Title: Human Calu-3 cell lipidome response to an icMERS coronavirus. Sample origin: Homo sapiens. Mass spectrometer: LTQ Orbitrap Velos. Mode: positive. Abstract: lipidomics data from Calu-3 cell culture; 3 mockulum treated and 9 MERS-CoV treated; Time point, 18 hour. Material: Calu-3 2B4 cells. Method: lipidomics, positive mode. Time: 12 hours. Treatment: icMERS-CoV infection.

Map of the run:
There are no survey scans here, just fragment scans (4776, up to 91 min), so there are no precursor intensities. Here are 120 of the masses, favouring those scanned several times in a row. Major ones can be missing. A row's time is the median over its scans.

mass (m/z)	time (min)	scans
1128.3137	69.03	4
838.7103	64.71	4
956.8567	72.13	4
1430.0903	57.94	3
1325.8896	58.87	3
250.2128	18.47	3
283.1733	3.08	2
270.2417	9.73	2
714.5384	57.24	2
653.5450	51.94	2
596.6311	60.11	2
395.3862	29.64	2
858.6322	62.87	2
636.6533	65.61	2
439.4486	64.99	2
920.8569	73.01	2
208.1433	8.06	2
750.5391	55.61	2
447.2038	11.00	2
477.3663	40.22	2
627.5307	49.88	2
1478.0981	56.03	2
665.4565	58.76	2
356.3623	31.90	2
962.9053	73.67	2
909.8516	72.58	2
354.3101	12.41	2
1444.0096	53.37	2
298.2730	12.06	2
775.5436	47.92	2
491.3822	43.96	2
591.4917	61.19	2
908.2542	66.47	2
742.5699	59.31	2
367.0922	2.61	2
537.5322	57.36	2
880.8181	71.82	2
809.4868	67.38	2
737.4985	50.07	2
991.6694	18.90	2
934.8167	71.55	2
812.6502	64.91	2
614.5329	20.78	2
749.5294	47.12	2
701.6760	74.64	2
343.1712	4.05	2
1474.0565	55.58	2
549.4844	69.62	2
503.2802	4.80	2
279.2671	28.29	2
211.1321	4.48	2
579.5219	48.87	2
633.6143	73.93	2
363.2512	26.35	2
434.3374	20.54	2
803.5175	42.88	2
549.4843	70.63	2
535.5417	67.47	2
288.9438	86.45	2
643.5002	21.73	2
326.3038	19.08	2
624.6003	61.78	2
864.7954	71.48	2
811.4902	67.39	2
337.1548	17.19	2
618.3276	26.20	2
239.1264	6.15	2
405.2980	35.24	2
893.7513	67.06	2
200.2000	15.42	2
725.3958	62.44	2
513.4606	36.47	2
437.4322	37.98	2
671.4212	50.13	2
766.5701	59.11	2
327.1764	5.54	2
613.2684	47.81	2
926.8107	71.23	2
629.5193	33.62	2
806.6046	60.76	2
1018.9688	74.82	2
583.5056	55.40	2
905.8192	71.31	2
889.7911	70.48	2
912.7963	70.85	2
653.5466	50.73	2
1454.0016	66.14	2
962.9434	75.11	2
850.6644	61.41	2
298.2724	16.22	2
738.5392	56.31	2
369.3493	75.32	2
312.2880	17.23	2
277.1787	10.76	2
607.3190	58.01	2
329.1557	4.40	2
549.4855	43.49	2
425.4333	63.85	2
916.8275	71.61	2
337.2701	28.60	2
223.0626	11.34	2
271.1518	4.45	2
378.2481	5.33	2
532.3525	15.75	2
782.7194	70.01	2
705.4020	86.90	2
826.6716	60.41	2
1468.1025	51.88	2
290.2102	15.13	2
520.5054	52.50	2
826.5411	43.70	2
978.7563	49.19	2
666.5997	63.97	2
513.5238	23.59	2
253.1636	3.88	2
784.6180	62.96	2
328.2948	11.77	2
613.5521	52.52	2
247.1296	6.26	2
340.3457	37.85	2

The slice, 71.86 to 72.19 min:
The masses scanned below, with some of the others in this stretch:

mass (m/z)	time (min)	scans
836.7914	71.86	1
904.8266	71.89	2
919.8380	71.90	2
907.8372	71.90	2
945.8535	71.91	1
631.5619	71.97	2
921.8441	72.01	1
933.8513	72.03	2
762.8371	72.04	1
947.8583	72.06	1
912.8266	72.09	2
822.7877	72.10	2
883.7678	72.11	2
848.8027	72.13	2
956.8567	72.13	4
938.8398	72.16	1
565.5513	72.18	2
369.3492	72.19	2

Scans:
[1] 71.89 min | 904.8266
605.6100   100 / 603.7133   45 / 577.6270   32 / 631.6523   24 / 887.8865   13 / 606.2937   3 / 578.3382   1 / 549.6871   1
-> The ion is C57H110NO6+. This scan alone may not settle the call.
Peaks: 577.6270: C40H81O+

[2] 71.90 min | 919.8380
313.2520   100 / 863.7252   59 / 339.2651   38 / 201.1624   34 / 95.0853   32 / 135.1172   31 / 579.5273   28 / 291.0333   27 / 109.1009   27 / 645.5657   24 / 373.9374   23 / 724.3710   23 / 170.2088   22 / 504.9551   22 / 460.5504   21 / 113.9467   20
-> Low-mass fragments fit 135.1172 C10H15+, 109.1009 C8H13+, 95.0853 C7H11+.

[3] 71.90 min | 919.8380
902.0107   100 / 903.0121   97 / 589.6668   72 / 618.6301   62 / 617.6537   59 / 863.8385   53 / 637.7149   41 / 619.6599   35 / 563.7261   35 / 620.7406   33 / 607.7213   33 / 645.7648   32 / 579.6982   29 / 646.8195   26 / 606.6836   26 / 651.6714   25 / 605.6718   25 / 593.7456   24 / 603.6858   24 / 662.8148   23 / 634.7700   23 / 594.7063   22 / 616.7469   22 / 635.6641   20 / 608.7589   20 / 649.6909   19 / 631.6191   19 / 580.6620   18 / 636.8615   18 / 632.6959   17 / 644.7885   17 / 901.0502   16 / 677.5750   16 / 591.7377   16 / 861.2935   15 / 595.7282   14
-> Ion formula probably C57H111N2O6+. This ion alone may not settle the call.

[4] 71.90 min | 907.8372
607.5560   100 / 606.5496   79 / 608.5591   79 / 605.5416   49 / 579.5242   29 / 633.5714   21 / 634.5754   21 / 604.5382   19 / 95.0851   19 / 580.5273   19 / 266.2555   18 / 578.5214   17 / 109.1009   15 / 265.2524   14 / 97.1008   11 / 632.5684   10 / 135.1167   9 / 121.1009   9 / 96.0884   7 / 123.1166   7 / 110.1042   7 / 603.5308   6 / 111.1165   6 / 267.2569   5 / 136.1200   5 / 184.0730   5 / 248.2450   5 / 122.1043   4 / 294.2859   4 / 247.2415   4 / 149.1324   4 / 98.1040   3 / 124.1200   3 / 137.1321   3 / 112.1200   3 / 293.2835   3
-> Low-mass fragments fit 135.1167 C10H15+, 123.1166 C9H15+, 121.1009 C9H13+, 111.1165 C8H15+, 109.1009 C8H13+, 97.1008 C7H13+, 95.0851 C7H11+.

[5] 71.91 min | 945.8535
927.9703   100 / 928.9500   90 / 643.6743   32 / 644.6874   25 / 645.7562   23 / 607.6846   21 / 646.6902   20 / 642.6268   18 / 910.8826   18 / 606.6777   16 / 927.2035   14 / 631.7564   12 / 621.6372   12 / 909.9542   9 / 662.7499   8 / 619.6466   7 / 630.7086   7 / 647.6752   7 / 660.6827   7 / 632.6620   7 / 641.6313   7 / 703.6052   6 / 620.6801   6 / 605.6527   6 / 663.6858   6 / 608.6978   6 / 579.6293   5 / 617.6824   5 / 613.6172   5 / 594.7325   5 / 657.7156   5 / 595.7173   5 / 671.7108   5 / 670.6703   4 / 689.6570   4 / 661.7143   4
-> Ion formula probably C59H113N2O6+. This ion alone may not settle the call.

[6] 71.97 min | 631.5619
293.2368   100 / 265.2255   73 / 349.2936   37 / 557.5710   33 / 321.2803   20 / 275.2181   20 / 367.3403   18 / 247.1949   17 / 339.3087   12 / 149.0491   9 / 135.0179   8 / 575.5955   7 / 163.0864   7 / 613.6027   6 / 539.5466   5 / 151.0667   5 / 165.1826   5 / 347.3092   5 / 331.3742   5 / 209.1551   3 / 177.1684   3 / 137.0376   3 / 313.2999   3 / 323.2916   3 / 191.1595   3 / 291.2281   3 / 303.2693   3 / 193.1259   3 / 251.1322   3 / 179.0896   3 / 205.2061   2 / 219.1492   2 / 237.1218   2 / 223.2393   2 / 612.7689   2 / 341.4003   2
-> Ion formula probably C41H75O4+. This scan alone may not settle the call. Some main peaks are unassigned, so the spectrum may be mixed.

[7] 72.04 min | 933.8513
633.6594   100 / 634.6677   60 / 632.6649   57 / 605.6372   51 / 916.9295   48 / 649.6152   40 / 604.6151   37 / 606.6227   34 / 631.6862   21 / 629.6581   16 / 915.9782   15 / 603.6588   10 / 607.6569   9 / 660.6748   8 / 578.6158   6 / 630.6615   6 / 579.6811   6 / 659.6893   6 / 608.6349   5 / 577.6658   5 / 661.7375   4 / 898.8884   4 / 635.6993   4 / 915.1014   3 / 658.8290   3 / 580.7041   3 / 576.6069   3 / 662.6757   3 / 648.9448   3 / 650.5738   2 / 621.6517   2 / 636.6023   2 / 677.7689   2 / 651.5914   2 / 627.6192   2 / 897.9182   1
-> Ion formula probably C58H113N2O6+. This scan alone may not settle the call.

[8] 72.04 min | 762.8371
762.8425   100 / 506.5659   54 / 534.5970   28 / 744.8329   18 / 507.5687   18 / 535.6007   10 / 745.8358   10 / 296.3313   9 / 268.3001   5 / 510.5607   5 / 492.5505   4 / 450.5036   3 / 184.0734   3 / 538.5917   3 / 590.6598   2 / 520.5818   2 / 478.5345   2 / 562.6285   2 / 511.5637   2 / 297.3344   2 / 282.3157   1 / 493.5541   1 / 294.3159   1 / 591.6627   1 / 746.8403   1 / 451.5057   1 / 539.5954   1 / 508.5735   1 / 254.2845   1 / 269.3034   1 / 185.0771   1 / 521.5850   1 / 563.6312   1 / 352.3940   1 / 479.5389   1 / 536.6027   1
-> [M]+ of C52H108NO; a weak lead is hexadecyl-hydroxy-dioctadecylazanium, CCCCCCCCCCCCCCCCCC[N+](O)(CCCCCCCCCCCCCCCC)CCCCCCCCCCCCCCCCCC or something close to it.
Peaks: 268.3001: C18H38N+; 296.3313: C20H42N+; 450.5036: C31H64N+; 492.5505: C34H70N+; 506.5659: C35H72N+; 510.5607: C34H72NO+; 520.5818: C36H74N+; 534.5970: C37H76N+; 538.5917: C36H76NO+; 590.6598: C41H84N+; 744.8329: C52H106N+ loss of H2O; 762.8425: precursor

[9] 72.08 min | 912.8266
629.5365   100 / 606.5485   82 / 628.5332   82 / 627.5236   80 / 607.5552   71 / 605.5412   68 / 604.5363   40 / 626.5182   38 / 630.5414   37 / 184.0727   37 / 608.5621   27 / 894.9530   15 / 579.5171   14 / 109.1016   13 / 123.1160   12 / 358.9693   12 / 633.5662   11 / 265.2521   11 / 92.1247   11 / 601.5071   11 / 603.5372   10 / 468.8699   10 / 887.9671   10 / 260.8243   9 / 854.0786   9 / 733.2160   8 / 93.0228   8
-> Low-mass fragments fit 123.1160 C9H15+, 109.1016 C8H13+.

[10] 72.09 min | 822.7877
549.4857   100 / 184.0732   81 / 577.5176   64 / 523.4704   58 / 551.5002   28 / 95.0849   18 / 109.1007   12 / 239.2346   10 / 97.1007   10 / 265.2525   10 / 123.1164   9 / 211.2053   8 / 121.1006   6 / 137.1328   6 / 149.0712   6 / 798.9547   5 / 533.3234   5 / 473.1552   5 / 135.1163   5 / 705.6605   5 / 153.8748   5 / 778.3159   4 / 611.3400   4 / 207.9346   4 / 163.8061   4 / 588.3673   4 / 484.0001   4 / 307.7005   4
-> Low-mass fragments fit 137.1328 C10H17+, 123.1164 C9H15+, 121.1006 C9H13+, 109.1007 C8H13+, 97.1007 C7H13+, 95.0849 C7H11+.

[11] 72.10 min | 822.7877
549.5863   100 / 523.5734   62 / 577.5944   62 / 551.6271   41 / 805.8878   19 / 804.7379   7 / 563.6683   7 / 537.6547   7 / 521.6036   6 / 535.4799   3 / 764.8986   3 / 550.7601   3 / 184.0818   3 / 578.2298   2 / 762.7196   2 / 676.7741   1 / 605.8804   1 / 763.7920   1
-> Ion formula probably C52H104NO5+.

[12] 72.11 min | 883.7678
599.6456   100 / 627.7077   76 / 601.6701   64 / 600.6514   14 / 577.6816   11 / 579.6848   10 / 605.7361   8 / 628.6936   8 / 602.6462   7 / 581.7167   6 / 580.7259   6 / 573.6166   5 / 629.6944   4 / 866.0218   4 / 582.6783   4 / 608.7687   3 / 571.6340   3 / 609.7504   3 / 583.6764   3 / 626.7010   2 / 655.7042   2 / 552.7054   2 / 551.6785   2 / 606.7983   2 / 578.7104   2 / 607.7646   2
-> The ion is C55H104NaO6+. This scan alone may not settle the call.

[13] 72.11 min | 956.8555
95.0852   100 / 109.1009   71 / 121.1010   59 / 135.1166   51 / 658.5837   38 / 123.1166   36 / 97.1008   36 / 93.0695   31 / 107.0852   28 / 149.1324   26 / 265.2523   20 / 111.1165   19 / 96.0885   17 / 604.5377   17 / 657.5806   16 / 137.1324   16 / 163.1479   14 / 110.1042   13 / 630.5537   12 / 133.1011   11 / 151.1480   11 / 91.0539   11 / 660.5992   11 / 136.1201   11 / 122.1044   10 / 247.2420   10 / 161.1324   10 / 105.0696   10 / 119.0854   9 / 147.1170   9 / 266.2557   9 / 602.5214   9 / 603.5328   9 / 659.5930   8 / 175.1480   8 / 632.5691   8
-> C61H114NO6+; most likely C61H110O6 as [M+NH4]+. No structure assigned. Class: Glycerolipids.
Peaks: 91.0539: C7H7+; 93.0695: C7H9+; 95.0852: C7H11+; 97.1008: C7H13+; 105.0696: C8H9+; 107.0852: C8H11+; 109.1009: C8H13+; 111.1165: C8H15+; 119.0854: C9H11+; 121.1010: C9H13+; 123.1166: C9H15+; 133.1011: C10H13+; 135.1166: C10H15+; 137.1324: C10H17+; 147.1170: C11H15+; 149.1324: C11H17+; 151.1480: C11H19+; 161.1324: C12H17+; 163.1479: C12H19+; 175.1480: C13H19+; 247.2420: C18H31+; 265.2523: C18H33O+; 603.5328: C39H71O4+; 657.5806: C43H77O4+

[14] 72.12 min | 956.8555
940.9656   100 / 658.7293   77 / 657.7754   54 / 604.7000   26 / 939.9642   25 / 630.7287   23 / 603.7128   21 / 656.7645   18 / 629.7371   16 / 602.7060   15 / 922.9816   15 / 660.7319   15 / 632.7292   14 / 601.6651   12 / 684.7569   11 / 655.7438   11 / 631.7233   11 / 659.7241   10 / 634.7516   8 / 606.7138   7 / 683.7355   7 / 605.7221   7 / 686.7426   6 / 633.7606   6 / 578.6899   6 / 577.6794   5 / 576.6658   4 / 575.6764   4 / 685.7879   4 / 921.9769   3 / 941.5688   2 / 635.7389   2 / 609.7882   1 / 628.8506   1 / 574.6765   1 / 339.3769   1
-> Ion formula probably C61H114NO6+. This scan alone may not settle the call.

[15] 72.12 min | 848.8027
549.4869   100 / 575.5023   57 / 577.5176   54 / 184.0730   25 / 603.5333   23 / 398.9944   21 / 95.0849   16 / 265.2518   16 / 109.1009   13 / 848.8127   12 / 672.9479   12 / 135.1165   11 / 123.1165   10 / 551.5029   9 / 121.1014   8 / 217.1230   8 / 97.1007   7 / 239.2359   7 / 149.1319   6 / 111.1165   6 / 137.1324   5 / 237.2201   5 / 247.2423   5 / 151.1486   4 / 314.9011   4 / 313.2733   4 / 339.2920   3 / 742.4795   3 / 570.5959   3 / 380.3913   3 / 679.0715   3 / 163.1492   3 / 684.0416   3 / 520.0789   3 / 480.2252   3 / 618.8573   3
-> Ion formula probably C54H106NO5+.
Peaks: 95.0849: C7H11+; 97.1007: C7H13+; 109.1009: C8H13+; 111.1165: C8H15+; 121.1014: C9H13+; 123.1165: C9H15+; 135.1165: C10H15+; 137.1324: C10H17+; 149.1319: C11H17+; 151.1486: C11H19+; 217.1230: C14H17O2+; 237.2201: C16H29O+; 239.2359: C16H31O+; 247.2423: C18H31+; 265.2518: C18H33O+; 549.4869: C35H65O4+; 551.5029: C35H67O4+; 577.5176: C37H69O4+; 848.8127: precursor

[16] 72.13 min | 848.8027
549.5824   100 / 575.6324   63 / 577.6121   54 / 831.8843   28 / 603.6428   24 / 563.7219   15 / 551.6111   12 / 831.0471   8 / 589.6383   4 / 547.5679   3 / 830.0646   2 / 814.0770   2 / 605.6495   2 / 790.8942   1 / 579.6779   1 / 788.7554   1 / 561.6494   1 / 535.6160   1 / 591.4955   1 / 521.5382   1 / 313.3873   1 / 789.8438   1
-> Ion formula probably C54H106NO5+.
Peaks: 551.6111: C38H79O+; 603.6428: C42H83O+

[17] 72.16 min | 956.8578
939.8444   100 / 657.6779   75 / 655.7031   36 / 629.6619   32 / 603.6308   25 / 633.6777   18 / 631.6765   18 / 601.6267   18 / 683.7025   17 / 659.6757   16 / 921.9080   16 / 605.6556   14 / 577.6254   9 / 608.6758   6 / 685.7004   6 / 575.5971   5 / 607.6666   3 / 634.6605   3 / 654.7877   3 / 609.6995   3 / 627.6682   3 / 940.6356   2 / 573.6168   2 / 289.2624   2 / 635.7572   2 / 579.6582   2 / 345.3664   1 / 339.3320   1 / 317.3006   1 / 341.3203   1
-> Ion formula probably C61H114NO6+.

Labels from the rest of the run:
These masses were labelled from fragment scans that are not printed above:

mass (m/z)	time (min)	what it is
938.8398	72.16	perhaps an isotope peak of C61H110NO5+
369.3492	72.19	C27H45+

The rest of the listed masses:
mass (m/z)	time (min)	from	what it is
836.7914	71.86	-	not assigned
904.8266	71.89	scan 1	probably C57H110NO6+
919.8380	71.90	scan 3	tentatively C57H111N2O6+
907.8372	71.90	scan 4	not assigned
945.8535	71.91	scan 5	tentatively C59H113N2O6+
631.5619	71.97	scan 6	tentatively C41H75O4+ (the spectrum may be mixed)
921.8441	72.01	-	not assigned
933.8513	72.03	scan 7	tentatively C58H113N2O6+
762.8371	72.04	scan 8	tentatively hexadecyl-hydroxy-dioctadecylazanium or an isomer, C52H108NO [M]+, usually a lab contaminant
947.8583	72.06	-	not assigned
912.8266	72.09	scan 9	not assigned
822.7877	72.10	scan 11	tentatively C52H104NO5+
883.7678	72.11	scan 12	probably C55H104NaO6+
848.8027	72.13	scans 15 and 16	tentatively C54H106NO5+
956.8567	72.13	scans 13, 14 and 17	probably C61H110O6 [M+NH4]+
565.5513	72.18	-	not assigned